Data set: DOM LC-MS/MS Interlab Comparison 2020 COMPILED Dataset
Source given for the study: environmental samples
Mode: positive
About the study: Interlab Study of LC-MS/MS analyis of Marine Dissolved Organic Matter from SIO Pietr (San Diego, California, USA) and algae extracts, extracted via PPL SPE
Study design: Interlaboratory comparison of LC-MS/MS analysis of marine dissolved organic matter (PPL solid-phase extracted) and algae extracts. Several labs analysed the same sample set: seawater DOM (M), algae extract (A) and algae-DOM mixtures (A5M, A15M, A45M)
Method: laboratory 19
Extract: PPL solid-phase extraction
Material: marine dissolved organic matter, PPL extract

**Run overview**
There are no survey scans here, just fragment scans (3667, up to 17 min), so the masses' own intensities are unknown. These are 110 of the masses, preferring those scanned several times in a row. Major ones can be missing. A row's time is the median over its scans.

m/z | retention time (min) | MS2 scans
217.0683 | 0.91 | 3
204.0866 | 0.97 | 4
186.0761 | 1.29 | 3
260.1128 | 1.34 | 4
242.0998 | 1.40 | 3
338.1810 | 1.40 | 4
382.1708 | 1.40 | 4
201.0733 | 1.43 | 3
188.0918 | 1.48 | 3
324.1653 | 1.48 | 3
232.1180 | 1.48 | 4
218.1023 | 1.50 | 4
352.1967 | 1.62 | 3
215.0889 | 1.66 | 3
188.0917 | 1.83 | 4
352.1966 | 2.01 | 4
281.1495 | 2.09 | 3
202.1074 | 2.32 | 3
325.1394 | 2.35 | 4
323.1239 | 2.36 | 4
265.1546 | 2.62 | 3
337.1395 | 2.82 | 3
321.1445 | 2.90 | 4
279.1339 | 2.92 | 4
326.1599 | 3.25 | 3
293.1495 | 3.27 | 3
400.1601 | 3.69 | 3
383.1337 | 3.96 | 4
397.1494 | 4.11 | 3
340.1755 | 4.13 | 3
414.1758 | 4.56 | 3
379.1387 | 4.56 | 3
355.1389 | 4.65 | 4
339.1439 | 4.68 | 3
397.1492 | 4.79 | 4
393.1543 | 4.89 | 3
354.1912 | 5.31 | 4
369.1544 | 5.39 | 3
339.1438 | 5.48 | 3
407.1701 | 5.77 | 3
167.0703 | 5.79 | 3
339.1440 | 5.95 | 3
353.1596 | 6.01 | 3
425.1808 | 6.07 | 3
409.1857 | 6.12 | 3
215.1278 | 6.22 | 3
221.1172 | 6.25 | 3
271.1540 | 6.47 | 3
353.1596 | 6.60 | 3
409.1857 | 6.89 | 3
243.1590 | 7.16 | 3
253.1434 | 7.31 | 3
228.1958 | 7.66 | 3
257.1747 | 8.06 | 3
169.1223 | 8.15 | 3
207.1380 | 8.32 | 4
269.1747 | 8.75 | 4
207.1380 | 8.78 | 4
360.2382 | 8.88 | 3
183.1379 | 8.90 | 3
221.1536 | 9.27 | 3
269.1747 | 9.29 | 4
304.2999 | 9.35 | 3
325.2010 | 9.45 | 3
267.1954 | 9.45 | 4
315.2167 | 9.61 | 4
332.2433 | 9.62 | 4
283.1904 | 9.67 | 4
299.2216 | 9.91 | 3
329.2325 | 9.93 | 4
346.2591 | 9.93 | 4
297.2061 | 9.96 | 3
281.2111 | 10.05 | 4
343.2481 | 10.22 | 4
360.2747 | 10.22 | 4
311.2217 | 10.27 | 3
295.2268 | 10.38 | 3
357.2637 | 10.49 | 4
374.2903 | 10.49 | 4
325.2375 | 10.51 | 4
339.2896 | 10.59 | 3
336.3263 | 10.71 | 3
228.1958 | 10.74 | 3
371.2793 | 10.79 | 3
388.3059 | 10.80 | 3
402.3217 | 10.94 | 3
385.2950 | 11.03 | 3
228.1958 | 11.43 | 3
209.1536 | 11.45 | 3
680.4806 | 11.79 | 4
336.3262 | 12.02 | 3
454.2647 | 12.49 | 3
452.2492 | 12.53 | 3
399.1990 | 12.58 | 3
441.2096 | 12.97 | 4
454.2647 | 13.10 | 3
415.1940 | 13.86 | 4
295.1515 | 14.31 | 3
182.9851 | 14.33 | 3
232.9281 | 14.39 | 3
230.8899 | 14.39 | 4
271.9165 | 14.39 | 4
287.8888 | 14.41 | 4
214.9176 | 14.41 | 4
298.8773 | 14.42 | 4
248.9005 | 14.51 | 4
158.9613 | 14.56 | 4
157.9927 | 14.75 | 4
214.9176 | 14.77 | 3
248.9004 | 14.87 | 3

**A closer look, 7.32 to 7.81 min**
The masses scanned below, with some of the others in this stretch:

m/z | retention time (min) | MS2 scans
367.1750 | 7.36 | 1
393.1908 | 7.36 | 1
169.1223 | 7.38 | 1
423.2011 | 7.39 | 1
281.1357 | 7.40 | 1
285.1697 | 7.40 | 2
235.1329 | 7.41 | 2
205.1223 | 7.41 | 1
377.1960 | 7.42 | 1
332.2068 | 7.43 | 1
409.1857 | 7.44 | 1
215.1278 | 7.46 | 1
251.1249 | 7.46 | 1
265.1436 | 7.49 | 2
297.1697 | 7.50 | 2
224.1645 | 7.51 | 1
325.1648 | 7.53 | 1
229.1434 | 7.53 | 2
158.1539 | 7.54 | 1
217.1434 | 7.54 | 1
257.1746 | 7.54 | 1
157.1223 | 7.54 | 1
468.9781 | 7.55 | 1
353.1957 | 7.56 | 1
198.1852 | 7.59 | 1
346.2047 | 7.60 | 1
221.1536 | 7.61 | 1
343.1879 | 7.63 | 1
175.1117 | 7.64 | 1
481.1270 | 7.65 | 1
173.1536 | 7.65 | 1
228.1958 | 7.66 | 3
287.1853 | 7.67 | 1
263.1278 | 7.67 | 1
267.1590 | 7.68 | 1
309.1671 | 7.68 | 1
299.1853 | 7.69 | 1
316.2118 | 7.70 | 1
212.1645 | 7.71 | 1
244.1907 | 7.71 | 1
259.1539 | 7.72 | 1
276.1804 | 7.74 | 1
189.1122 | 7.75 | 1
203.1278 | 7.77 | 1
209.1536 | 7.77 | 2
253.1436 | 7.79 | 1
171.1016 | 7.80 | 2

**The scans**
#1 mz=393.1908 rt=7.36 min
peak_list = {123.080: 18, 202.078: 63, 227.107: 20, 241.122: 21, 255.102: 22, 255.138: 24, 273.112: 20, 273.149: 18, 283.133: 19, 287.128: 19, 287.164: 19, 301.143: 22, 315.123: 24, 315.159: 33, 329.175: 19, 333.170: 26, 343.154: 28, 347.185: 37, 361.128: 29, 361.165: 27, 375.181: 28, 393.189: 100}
The ion is C21H29O7+. Confidence 0.99.
Fragment ions:
  393.189 C21H29O7+ (precursor)
  375.181 C21H27O6+ loss of H2O
  361.165 C20H25O6+ loss of CH4O
  347.185 C20H27O5+ loss of CH2O2
  343.154 C20H23O5+
  333.170 C19H25O5+ loss of C2H4O2
  329.175 C20H25O4+ loss of CH2O2 + H2O
  315.159 C19H23O4+ loss of C2H6O3
  315.123 C18H19O5+
  301.143 C18H21O4+ loss of C3H8O3
  287.164 C18H23O3+ loss of C3H6O4
  287.128 C17H19O4+ loss of C4H10O3
  283.133 C18H19O3+
  273.149 C17H21O3+ loss of C4H8O4
  273.112 C16H17O4+ loss of C5H12O3
  255.138 C17H19O2+ loss of C4H10O5
  241.122 C16H17O2+ loss of C5H12O5
  227.107 C15H15O2+ loss of C6H14O5

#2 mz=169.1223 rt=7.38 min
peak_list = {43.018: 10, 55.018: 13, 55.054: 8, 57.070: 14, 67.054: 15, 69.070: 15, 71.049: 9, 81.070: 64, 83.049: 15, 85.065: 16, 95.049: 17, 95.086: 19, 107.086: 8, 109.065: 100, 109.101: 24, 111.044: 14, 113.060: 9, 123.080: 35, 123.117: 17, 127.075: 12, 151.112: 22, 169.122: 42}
The ion is C10H17O2+. Confidence 1.00.
Fragment ions:
  169.122 C10H17O2+ (precursor)
  151.112 C10H15O+ loss of H2O
  127.075 C7H11O2+ loss of C3H6
  123.117 C9H15+ loss of CH2O2
  113.060 C6H9O2+ loss of C4H8
  111.044 C6H7O2+ loss of C4H10
  109.101 C8H13+ loss of C2H4O2
  109.065 C7H9O+ loss of C3H8O
  107.086 C8H11+ loss of C2H6O2
  95.086 C7H11+ loss of C3H6O2
  95.049 C6H7O+ loss of C4H10O
  85.065 C5H9O+ loss of C5H8O
  83.049 C5H7O+ loss of C5H10O
  81.070 C6H9+ loss of C4H8O2
  71.049 C4H7O+ loss of C6H10O
  69.070 C5H9+ loss of C5H8O2
  67.054 C5H7+ loss of C5H10O2
  57.070 C4H9+ loss of C6H8O2
  55.054 C4H7+ loss of C6H10O2
  55.018 C3H3O+ loss of C7H14O
  43.018 C2H3O+ loss of C8H14O

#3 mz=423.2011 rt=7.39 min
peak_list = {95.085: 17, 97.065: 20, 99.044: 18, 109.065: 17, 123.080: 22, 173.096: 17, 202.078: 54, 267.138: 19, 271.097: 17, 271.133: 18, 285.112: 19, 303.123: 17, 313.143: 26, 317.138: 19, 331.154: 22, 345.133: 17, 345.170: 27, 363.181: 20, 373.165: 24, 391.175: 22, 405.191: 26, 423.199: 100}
Likely formula C22H30O8 ([M+H]+, ion C22H31O8+). Confidence 0.85.
Fragment ions:
  423.199 C22H31O8+ (precursor)
  405.191 C22H29O7+ loss of H2O
  391.175 C21H27O7+ loss of CH4O
  373.165 C21H25O6+
  363.181 C20H27O6+ loss of C2H4O2
  345.170 C20H25O5+ loss of C2H6O3
  345.133 C19H21O6+
  331.154 C19H23O5+ loss of C3H8O3
  317.138 C18H21O5+ loss of C4H10O3
  313.143 C19H21O4+
  303.123 C17H19O5+ loss of C5H12O3
  271.133 C17H19O3+ loss of C5H12O5
  173.096 C12H13O+
  109.065 C7H9O+
  99.044 C5H7O2+
  97.065 C6H9O+
  95.085 C7H11+

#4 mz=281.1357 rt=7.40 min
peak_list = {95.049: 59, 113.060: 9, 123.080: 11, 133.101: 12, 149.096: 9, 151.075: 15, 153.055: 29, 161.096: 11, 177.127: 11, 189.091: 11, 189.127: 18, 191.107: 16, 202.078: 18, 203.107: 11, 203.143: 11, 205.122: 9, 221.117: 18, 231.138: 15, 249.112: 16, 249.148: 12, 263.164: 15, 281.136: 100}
The ion is C13H22NaO5+. This ion alone may not settle the call. Confidence 0.96.
Fragment ions:
  281.136 C13H22NaO5+ (precursor)
  221.117 C13H17O3+
  205.122 C13H17O2+
  203.107 C13H15O2+
  191.107 C12H15O2+
  189.127 C13H17O+
  189.091 C12H13O2+
  177.127 C12H17O+
  161.096 C11H13O+
  153.055 C8H9O3+
  151.075 C9H11O2+
  149.096 C10H13O+
  133.101 C10H13+
  113.060 C6H9O2+ loss of C7H13NaO3
  95.049 C6H7O+ loss of C7H15NaO4

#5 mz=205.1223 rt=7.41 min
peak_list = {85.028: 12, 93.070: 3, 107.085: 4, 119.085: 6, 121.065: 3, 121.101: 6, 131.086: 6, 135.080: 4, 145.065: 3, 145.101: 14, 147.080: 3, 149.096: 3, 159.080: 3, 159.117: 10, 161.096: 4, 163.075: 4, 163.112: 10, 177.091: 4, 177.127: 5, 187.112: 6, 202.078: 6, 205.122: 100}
The ion is C13H17O2+. Confidence 1.00.
Fragment ions:
  205.122 C13H17O2+ (precursor)
  187.112 C13H15O+ loss of H2O
  177.127 C12H17O+ loss of CO
  177.091 C11H13O2+ loss of C2H4
  163.112 C11H15O+ loss of C2H2O
  163.075 C10H11O2+ loss of C3H6
  161.096 C11H13O+ loss of C2H4O
  159.117 C12H15+ loss of CH2O2
  159.080 C11H11O+ loss of C2H6O
  149.096 C10H13O+ loss of C3H4O
  147.080 C10H11O+ loss of C3H6O
  145.101 C11H13+ loss of C2H4O2
  145.065 C10H9O+ loss of C3H8O
  135.080 C9H11O+ loss of C4H6O
  131.086 C10H11+ loss of C3H6O2
  121.065 C8H9O+ loss of C5H8O
  119.085 C9H11+ loss of C4H6O2
  107.085 C8H11+ loss of C5H6O2
  93.070 C7H9+ loss of C6H8O2
  85.028 C4H5O2+ loss of C9H12

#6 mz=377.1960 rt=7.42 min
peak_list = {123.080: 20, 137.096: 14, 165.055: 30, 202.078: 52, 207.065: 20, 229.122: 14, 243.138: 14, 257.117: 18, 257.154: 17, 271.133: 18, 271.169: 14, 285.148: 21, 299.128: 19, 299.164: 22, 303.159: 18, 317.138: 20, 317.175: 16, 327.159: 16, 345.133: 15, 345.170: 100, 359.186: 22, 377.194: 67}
Likely formula C21H28O6 ([M+H]+, ion C21H29O6+). Confidence 0.82.
Fragment ions:
  377.194 C21H29O6+ (precursor)
  359.186 C21H27O5+ loss of H2O
  345.170 C20H25O5+ loss of CH4O
  327.159 C20H23O4+
  317.175 C19H25O4+ loss of C2H4O2
  317.138 C18H21O5+ loss of C3H8O
  303.159 C18H23O4+ loss of C3H6O2
  299.164 C19H23O3+ loss of C2H6O3
  299.128 C18H19O4+
  285.148 C18H21O3+ loss of C3H8O3
  271.169 C18H23O2+ loss of C3H6O4
  271.133 C17H19O3+ loss of C4H10O3
  257.154 C17H21O2+ loss of C4H8O4
  257.117 C16H17O3+ loss of C5H12O3
  243.138 C16H19O2+ loss of C5H10O4
  229.122 C15H17O2+ loss of C6H12O4
  207.065 C11H11O4+ loss of C10H18O2
  165.055 C9H9O3+
  137.096 C9H13O+

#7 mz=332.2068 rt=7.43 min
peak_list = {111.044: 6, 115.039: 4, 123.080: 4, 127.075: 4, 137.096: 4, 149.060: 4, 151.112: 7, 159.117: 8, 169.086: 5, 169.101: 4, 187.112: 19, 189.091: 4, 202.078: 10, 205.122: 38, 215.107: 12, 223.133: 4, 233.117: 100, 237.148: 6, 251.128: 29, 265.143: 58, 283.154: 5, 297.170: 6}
Likely formula C16H26O6 ([M+NH4]+, ion C16H30NO6+). Confidence 0.98.
Fragment ions:
  297.170 C16H25O5+ loss of H2O + NH3
  283.154 C15H23O5+
  265.143 C15H21O4+
  251.128 C14H19O4+
  237.148 C14H21O3+
  233.117 C14H17O3+
  223.133 C13H19O3+
  215.107 C14H15O2+
  205.122 C13H17O2+
  187.112 C13H15O+
  169.086 C9H13O3+ loss of C7H17NO3
  159.117 C12H15+
  151.112 C10H15O+ loss of C6H15NO5
  111.044 C6H7O2+

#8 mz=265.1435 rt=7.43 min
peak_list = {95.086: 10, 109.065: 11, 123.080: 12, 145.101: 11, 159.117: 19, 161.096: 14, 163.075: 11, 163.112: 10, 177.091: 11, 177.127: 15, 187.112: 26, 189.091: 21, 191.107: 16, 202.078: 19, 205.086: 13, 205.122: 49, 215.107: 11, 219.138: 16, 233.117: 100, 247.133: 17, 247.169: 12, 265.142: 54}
The ion is C15H21O4+. Confidence 1.00.
Fragment ions:
  265.142 C15H21O4+ (precursor)
  247.133 C15H19O3+ loss of H2O
  233.117 C14H17O3+ loss of CH4O
  219.138 C14H19O2+ loss of CH2O2
  215.107 C14H15O2+
  205.122 C13H17O2+ loss of C2H4O2
  205.086 C12H13O3+ loss of C3H8O
  191.107 C12H15O2+ loss of C3H6O2
  189.091 C12H13O2+ loss of C3H8O2
  187.112 C13H15O+ loss of C2H6O3
  177.127 C12H17O+ loss of C3H4O3
  177.091 C11H13O2+ loss of C4H8O2
  163.112 C11H15O+ loss of C4H6O3
  163.075 C10H11O2+ loss of C5H10O2
  161.096 C11H13O+ loss of C4H8O3
  159.117 C12H15+ loss of C3H6O4
  145.101 C11H13+ loss of C4H8O4
  109.065 C7H9O+ loss of C8H12O3
  95.086 C7H11+ loss of C8H10O4

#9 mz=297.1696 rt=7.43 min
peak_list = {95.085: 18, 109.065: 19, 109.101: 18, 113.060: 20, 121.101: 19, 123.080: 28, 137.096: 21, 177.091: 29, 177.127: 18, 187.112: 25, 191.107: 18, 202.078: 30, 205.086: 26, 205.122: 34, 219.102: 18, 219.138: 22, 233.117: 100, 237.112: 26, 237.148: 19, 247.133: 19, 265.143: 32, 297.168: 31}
Appears at about the same time as scan 7, and together they fit one molecule, C16H26O6, as [M+NH4]+ there and [M+H-H2O]+ here. So this ion is probably C16H25O5+.
Fragment ions:
  297.168 C16H25O5+ (precursor)
  265.143 C15H21O4+ loss of CH4O
  247.133 C15H19O3+
  237.148 C14H21O3+ loss of C2H4O2
  237.112 C13H17O4+ loss of C3H8O
  233.117 C14H17O3+
  219.138 C14H19O2+ loss of C2H6O3
  219.102 C13H15O3+
  205.122 C13H17O2+ loss of C3H8O3
  191.107 C12H15O2+ loss of C4H10O3
  187.112 C13H15O+
  177.127 C12H17O+ loss of C4H8O4
  177.091 C11H13O2+ loss of C5H12O3
  137.096 C9H13O+ loss of C7H12O4
  113.060 C6H9O2+ loss of C10H16O3
  109.101 C8H13+ loss of C8H12O5
  109.065 C7H9O+ loss of C9H16O4
  95.085 C7H11+

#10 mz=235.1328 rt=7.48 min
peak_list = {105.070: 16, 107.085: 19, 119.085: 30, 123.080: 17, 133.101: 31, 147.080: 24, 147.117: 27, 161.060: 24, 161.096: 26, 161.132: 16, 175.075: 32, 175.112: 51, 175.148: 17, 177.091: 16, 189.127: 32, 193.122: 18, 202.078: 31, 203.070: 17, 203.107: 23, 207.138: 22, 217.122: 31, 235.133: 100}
The ion is C14H19O3+. Confidence 1.00.
Fragment ions:
  235.133 C14H19O3+ (precursor)
  217.122 C14H17O2+ loss of H2O
  207.138 C13H19O2+ loss of CO
  203.107 C13H15O2+ loss of CH4O
  193.122 C12H17O2+ loss of C2H2O
  189.127 C13H17O+ loss of CH2O2
  177.091 C11H13O2+ loss of C3H6O
  175.112 C12H15O+ loss of C2H4O2
  175.075 C11H11O2+ loss of C3H8O
  161.132 C12H17+ loss of C2H2O3
  161.096 C11H13O+ loss of C3H6O2
  161.060 C10H9O2+ loss of C4H10O
  147.117 C11H15+ loss of C3H4O3
  147.080 C10H11O+ loss of C4H8O2
  133.101 C10H13+ loss of C4H6O3
  119.085 C9H11+ loss of C5H8O3
  107.085 C8H11+ loss of C6H8O3
  105.070 C8H9+ loss of C6H10O3

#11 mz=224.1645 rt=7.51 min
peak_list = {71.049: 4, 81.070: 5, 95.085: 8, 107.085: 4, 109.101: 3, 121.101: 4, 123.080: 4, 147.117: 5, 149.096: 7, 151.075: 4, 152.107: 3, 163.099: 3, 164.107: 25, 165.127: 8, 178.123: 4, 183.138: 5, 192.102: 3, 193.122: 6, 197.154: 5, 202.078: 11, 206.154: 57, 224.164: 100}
Likely formula C13H21NO2 ([M+H]+, ion C13H22NO2+). Confidence 0.75.
Fragment ions:
  224.164 C13H22NO2+ (precursor)
  206.154 C13H20NO+ loss of H2O
  197.154 C12H21O2+ loss of HCN
  193.122 C12H17O2+ loss of CH5N
  183.138 C11H19O2+ loss of C2H3N
  178.123 C11H16NO+ loss of C2H6O
  165.127 C11H17O+ loss of C2H5NO
  164.107 C10H14NO+ loss of C3H8O
  152.107 C9H14NO+ loss of C4H8O
  151.075 C9H11O2+ loss of C4H11N
  149.096 C10H13O+ loss of C3H9NO
  147.117 C11H15+ loss of C2H7NO2
  109.101 C8H13+ loss of C5H9NO2
  107.085 C8H11+ loss of C5H11NO2
  95.085 C7H11+ loss of C6H11NO2
  81.070 C6H9+ loss of C7H13NO2
  71.049 C4H7O+ loss of C9H15NO

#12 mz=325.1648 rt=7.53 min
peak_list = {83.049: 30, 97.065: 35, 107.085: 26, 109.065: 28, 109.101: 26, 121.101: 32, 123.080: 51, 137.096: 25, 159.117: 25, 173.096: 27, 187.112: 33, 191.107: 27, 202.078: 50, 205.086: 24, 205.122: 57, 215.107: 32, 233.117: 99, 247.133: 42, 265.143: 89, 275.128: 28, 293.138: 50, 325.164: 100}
Likely formula C17H24O6 ([M+H]+, ion C17H25O6+). Confidence 0.84.
Fragment ions:
  325.164 C17H25O6+ (precursor)
  293.138 C16H21O5+ loss of CH4O
  275.128 C16H19O4+
  265.143 C15H21O4+ loss of C2H4O2
  247.133 C15H19O3+ loss of C2H6O3
  233.117 C14H17O3+ loss of C3H8O3
  215.107 C14H15O2+
  205.122 C13H17O2+ loss of C4H8O4
  205.086 C12H13O3+ loss of C5H12O3
  191.107 C12H15O2+ loss of C5H10O4
  187.112 C13H15O+ loss of C4H10O5
  173.096 C12H13O+ loss of C5H12O5
  159.117 C12H15+ loss of C5H10O6
  137.096 C9H13O+ loss of C8H12O5
  109.101 C8H13+
  109.065 C7H9O+
  107.085 C8H11+
  97.065 C6H9O+
  83.049 C5H7O+

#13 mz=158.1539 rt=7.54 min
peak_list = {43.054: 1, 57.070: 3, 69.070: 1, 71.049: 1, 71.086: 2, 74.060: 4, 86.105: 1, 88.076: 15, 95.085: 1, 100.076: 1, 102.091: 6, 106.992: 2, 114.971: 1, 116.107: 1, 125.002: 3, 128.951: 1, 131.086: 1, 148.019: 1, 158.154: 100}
Likely formula C9H19NO ([M+H]+, ion C9H20NO+). Confidence 0.98.
Fragment ions:
  158.154 C9H20NO+ (precursor)
  116.107 C6H14NO+ loss of C3H6
  102.091 C5H12NO+ loss of C4H8
  100.076 C5H10NO+ loss of C4H10
  95.085 C7H11+
  88.076 C4H10NO+ loss of C5H10
  74.060 C3H8NO+ loss of C6H12
  71.086 C5H11+ loss of C4H9NO
  69.070 C5H9+ loss of C4H11NO
  57.070 C4H9+ loss of C5H11NO
Ranked candidates for C9H19NO [M+H]+:
  Nonanamide, CCCCCCCCC(N)=O (32%)
  not listed (68%)

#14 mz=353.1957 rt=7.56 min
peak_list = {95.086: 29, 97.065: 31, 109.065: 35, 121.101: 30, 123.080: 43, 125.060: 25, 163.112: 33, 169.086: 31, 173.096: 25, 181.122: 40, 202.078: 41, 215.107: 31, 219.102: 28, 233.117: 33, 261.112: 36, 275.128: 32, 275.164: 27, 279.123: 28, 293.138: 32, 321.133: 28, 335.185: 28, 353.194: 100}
The ion is C19H29O6+. This ion alone may not settle the call. Confidence 0.92.
Fragment ions:
  353.194 C19H29O6+ (precursor)
  335.185 C19H27O5+ loss of H2O
  293.138 C16H21O5+ loss of C3H8O
  279.123 C15H19O5+ loss of C4H10O
  275.164 C17H23O3+ loss of C2H6O3
  275.128 C16H19O4+
  233.117 C14H17O3+ loss of C5H12O3
  219.102 C13H15O3+ loss of C6H14O3
  181.122 C11H17O2+ loss of C8H12O4
  173.096 C12H13O+ loss of C7H16O5
  169.086 C9H13O3+ loss of C10H16O3
  163.112 C11H15O+ loss of C8H14O5
  125.060 C7H9O2+
  109.065 C7H9O+
  97.065 C6H9O+
  95.086 C7H11+

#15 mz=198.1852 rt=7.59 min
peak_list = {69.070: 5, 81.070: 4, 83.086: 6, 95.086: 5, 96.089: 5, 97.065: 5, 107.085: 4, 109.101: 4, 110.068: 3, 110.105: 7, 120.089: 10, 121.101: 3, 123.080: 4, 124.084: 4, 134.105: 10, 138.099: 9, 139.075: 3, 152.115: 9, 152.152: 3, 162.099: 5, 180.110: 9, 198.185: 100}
The ion is C12H24NO+. This scan alone may not settle the call.

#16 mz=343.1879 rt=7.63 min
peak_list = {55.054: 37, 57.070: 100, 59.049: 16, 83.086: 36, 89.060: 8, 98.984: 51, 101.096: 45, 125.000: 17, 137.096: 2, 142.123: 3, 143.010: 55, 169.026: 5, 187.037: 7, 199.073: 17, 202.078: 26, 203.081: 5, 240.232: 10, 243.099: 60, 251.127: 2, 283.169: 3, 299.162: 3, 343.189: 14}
Likely formula C14H31O7P ([M+H]+, ion C14H32O7P+). Confidence 0.95. Class: Organic phosphoric acids and derivatives.
Fragment ions:
  343.189 C14H32O7P+ (precursor)
  243.099 C8H20O6P+ loss of C6H12O
  199.073 C6H16O5P+ loss of C8H16O2
  187.037 C4H12O6P+ loss of C10H20O
  169.026 C4H10O5P+ loss of C10H22O2
  143.010 C2H8O5P+
  125.000 C2H6O4P+
  101.096 C6H13O+
  98.984 H4O4P+
  89.060 C4H9O2+
  83.086 C6H11+
  59.049 C3H7O+
  57.070 C4H9+
  55.054 C4H7+

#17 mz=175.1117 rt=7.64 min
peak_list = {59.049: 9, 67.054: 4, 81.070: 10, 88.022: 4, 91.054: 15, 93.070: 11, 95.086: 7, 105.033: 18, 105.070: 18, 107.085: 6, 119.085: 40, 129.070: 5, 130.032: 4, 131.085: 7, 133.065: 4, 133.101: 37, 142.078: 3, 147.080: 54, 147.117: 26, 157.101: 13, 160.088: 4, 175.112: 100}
The ion is C12H15O+. Confidence 1.00.
Fragment ions:
  175.112 C12H15O+ (precursor)
  157.101 C12H13+ loss of H2O
  147.117 C11H15+ loss of CO
  147.080 C10H11O+ loss of C2H4
  133.101 C10H13+ loss of C2H2O
  133.065 C9H9O+ loss of C3H6
  131.085 C10H11+ loss of C2H4O
  129.070 C10H9+ loss of C2H6O
  119.085 C9H11+ loss of C3H4O
  107.085 C8H11+ loss of C4H4O
  105.070 C8H9+ loss of C4H6O
  105.033 C7H5O+ loss of C5H10
  95.086 C7H11+ loss of C5H4O
  93.070 C7H9+ loss of C5H6O
  91.054 C7H7+ loss of C5H8O
  81.070 C6H9+ loss of C6H6O
  67.054 C5H7+ loss of C7H8O
  59.049 C3H7O+ loss of C9H8

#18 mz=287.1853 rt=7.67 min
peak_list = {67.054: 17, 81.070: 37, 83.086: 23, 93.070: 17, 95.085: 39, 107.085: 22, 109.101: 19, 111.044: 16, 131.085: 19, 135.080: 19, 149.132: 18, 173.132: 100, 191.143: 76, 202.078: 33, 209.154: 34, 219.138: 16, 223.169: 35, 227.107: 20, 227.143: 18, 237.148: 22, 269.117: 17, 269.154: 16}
Likely formula C15H26O5 ([M+H]+, ion C15H27O5+). Confidence 0.84.
Fragment ions:
  237.148 C14H21O3+
  223.169 C14H23O2+ loss of CH2O2 + H2O
  219.138 C14H19O2+
  209.154 C13H21O2+ loss of C2H6O3
  191.143 C13H19O+
  173.132 C13H17+
  149.132 C11H17+ loss of C4H10O5
  135.080 C9H11O+
  131.085 C10H11+
  111.044 C6H7O2+ loss of C9H20O3
  109.101 C8H13+ loss of C7H14O5
  107.085 C8H11+ loss of C7H16O5
  95.085 C7H11+ loss of C8H16O5
  93.070 C7H9+ loss of C8H18O5
  83.086 C6H11+
  81.070 C6H9+
  67.054 C5H7+

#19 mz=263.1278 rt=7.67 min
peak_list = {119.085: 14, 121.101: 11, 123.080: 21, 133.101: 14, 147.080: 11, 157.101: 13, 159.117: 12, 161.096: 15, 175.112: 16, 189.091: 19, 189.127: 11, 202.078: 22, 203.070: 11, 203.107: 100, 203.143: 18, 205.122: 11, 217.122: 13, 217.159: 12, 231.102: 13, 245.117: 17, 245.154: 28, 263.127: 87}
The ion is C15H19O4+. Confidence 1.00.
Fragment ions:
  263.127 C15H19O4+ (precursor)
  245.117 C15H17O3+ loss of H2O
  231.102 C14H15O3+ loss of CH4O
  217.122 C14H17O2+ loss of CH2O2
  205.122 C13H17O2+ loss of C2H2O2
  203.107 C13H15O2+ loss of C2H4O2
  203.070 C12H11O3+ loss of C3H8O
  189.127 C13H17O+ loss of C2H2O3
  189.091 C12H13O2+ loss of C3H6O2
  175.112 C12H15O+ loss of C3H4O3
  161.096 C11H13O+ loss of C4H6O3
  159.117 C12H15+ loss of C3H4O4
  157.101 C12H13+ loss of C3H6O4
  147.080 C10H11O+ loss of C5H8O3
  133.101 C10H13+ loss of C5H6O4
  119.085 C9H11+ loss of C6H8O4

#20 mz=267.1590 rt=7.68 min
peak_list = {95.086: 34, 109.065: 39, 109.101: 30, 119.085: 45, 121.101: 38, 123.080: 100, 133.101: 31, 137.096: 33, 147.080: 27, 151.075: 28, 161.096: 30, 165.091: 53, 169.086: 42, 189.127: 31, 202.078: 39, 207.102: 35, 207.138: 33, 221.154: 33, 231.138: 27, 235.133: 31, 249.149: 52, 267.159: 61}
The ion is C15H23O4+. Confidence 1.00.
Fragment ions:
  267.159 C15H23O4+ (precursor)
  249.149 C15H21O3+ loss of H2O
  235.133 C14H19O3+ loss of CH4O
  231.138 C15H19O2+ loss of 2 H2O
  221.154 C14H21O2+ loss of CH2O2
  207.138 C13H19O2+ loss of C2H4O2
  207.102 C12H15O3+ loss of C3H8O
  189.127 C13H17O+ loss of C2H6O3
  169.086 C9H13O3+ loss of C6H10O
  165.091 C10H13O2+ loss of C5H10O2
  161.096 C11H13O+ loss of C4H10O3
  151.075 C9H11O2+ loss of C6H12O2
  147.080 C10H11O+ loss of C5H12O3
  137.096 C9H13O+ loss of C6H10O3
  133.101 C10H13+ loss of C5H10O4
  119.085 C9H11+ loss of C6H12O4
  109.101 C8H13+ loss of C7H10O4
  109.065 C7H9O+ loss of C8H14O3
  95.086 C7H11+ loss of C8H12O4

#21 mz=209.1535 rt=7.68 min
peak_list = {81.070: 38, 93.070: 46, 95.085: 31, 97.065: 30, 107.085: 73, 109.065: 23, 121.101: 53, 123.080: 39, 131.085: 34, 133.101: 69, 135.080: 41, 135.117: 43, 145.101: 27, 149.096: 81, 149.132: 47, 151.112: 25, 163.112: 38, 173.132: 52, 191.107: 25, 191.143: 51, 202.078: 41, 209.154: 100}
The ion is C13H21O2+. Confidence 1.00.
Fragment ions:
  209.154 C13H21O2+ (precursor)
  191.143 C13H19O+ loss of H2O
  173.132 C13H17+ loss of 2 H2O
  163.112 C11H15O+ loss of C2H6O
  151.112 C10H15O+ loss of C3H6O
  149.132 C11H17+ loss of C2H4O2
  149.096 C10H13O+ loss of C3H8O
  145.101 C11H13+
  135.117 C10H15+ loss of C3H6O2
  135.080 C9H11O+ loss of C4H10O
  133.101 C10H13+ loss of C3H8O2
  131.085 C10H11+
  109.065 C7H9O+ loss of C6H12O
  107.085 C8H11+ loss of C5H10O2
  97.065 C6H9O+ loss of C7H12O
  95.085 C7H11+ loss of C6H10O2
  93.070 C7H9+ loss of C6H12O2
  81.070 C6H9+ loss of C7H12O2

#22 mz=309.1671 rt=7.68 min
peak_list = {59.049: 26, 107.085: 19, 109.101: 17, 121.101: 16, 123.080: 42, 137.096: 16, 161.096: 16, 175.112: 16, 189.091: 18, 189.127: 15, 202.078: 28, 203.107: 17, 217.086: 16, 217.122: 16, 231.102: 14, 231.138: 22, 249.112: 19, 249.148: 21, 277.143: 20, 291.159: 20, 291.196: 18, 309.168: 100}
Comes out with scan 18, and the two masses fit one molecule, C15H26O5, as [M+H]+ there and [M+Na]+ here. So this ion is probably C15H26NaO5+.
Fragment ions:
  309.168 C15H26NaO5+ (precursor)
  249.148 C15H21O3+
  231.138 C15H19O2+
  217.122 C14H17O2+
  203.107 C13H15O2+
  189.127 C13H17O+
  189.091 C12H13O2+
  175.112 C12H15O+
  161.096 C11H13O+
  137.096 C9H13O+ loss of C6H13NaO4
  109.101 C8H13+
  107.085 C8H11+
  59.049 C3H7O+

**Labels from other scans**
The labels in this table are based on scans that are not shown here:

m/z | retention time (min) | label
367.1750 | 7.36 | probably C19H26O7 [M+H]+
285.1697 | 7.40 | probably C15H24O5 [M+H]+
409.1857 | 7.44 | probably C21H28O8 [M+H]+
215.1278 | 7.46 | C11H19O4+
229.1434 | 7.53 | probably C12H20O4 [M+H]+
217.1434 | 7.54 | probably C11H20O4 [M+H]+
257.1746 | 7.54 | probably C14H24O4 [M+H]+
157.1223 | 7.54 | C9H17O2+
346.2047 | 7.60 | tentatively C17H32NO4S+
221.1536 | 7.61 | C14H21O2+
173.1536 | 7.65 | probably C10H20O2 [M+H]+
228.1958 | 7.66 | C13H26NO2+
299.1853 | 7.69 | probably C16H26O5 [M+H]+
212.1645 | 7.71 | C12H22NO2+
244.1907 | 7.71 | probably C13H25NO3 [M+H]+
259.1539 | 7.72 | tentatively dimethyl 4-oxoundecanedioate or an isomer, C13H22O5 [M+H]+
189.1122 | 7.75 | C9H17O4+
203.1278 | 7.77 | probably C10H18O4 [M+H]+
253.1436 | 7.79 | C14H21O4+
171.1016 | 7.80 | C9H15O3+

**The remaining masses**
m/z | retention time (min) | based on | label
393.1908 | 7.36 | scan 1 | C21H29O7+
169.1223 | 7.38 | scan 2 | C10H17O2+
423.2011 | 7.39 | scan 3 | probably C22H30O8 [M+H]+
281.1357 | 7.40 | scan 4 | probably C13H22NaO5+
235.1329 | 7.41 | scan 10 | C14H19O3+
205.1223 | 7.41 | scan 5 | C13H17O2+
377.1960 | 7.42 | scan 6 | probably C21H28O6 [M+H]+
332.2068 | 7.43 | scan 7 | probably C16H26O6 [M+NH4]+
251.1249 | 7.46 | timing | probably [M+Na]+ of the molecule that gives 229.1434 (C12H20O4)
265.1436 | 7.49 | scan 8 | C15H21O4+
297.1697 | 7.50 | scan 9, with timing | probably [M+H-H2O]+ of the molecule that gives 332.2068 (C16H26O6)
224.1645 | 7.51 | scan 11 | probably C13H21NO2 [M+H]+
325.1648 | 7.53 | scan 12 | probably C17H24O6 [M+H]+
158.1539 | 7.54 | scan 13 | probably C9H19NO [M+H]+
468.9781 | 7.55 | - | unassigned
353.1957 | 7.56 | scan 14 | probably C19H29O6+
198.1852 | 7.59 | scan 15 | probably C12H24NO+
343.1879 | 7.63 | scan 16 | probably C14H31O7P [M+H]+
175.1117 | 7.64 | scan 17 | C12H15O+
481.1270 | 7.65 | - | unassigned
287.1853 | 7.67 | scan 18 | probably C15H26O5 [M+H]+
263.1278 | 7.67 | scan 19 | C15H19O4+
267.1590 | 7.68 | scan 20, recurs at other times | C15H23O4+ (perhaps background, or a peak's tail)
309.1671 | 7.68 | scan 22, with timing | probably [M+Na]+ of the molecule that gives 287.1853 (C15H26O5)
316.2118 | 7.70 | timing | probably [M+NH4]+ of the molecule that gives 299.1853 (C16H26O5)
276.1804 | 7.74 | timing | probably [M+NH4]+ of the molecule that gives 259.1539 (tentatively dimethyl 4-oxoundecanedioate or an isomer)
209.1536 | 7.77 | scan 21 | C13H21O2+

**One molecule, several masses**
- At 7.43 min, 2 masses probably come from one molecule, C16H26O6: 332.2068 [M+NH4]+ and 297.1697 [M+H-H2O]+.
- At 7.53 min, 2 masses probably come from one molecule, C12H20O4: 229.1434 [M+H]+ and 251.1249 [M+Na]+.
- At 7.67 min, 2 masses probably come from one molecule, C15H26O5: 287.1853 [M+H]+ and 309.1671 [M+Na]+.
- At 7.69 min, 2 masses probably come from one molecule, C16H26O5: 299.1853 [M+H]+ and 316.2118 [M+NH4]+.
- At 7.72 min, 2 masses probably come from one molecule, tentatively dimethyl 4-oxoundecanedioate or an isomer (C13H22O5): 259.1539 [M+H]+ and 276.1804 [M+NH4]+.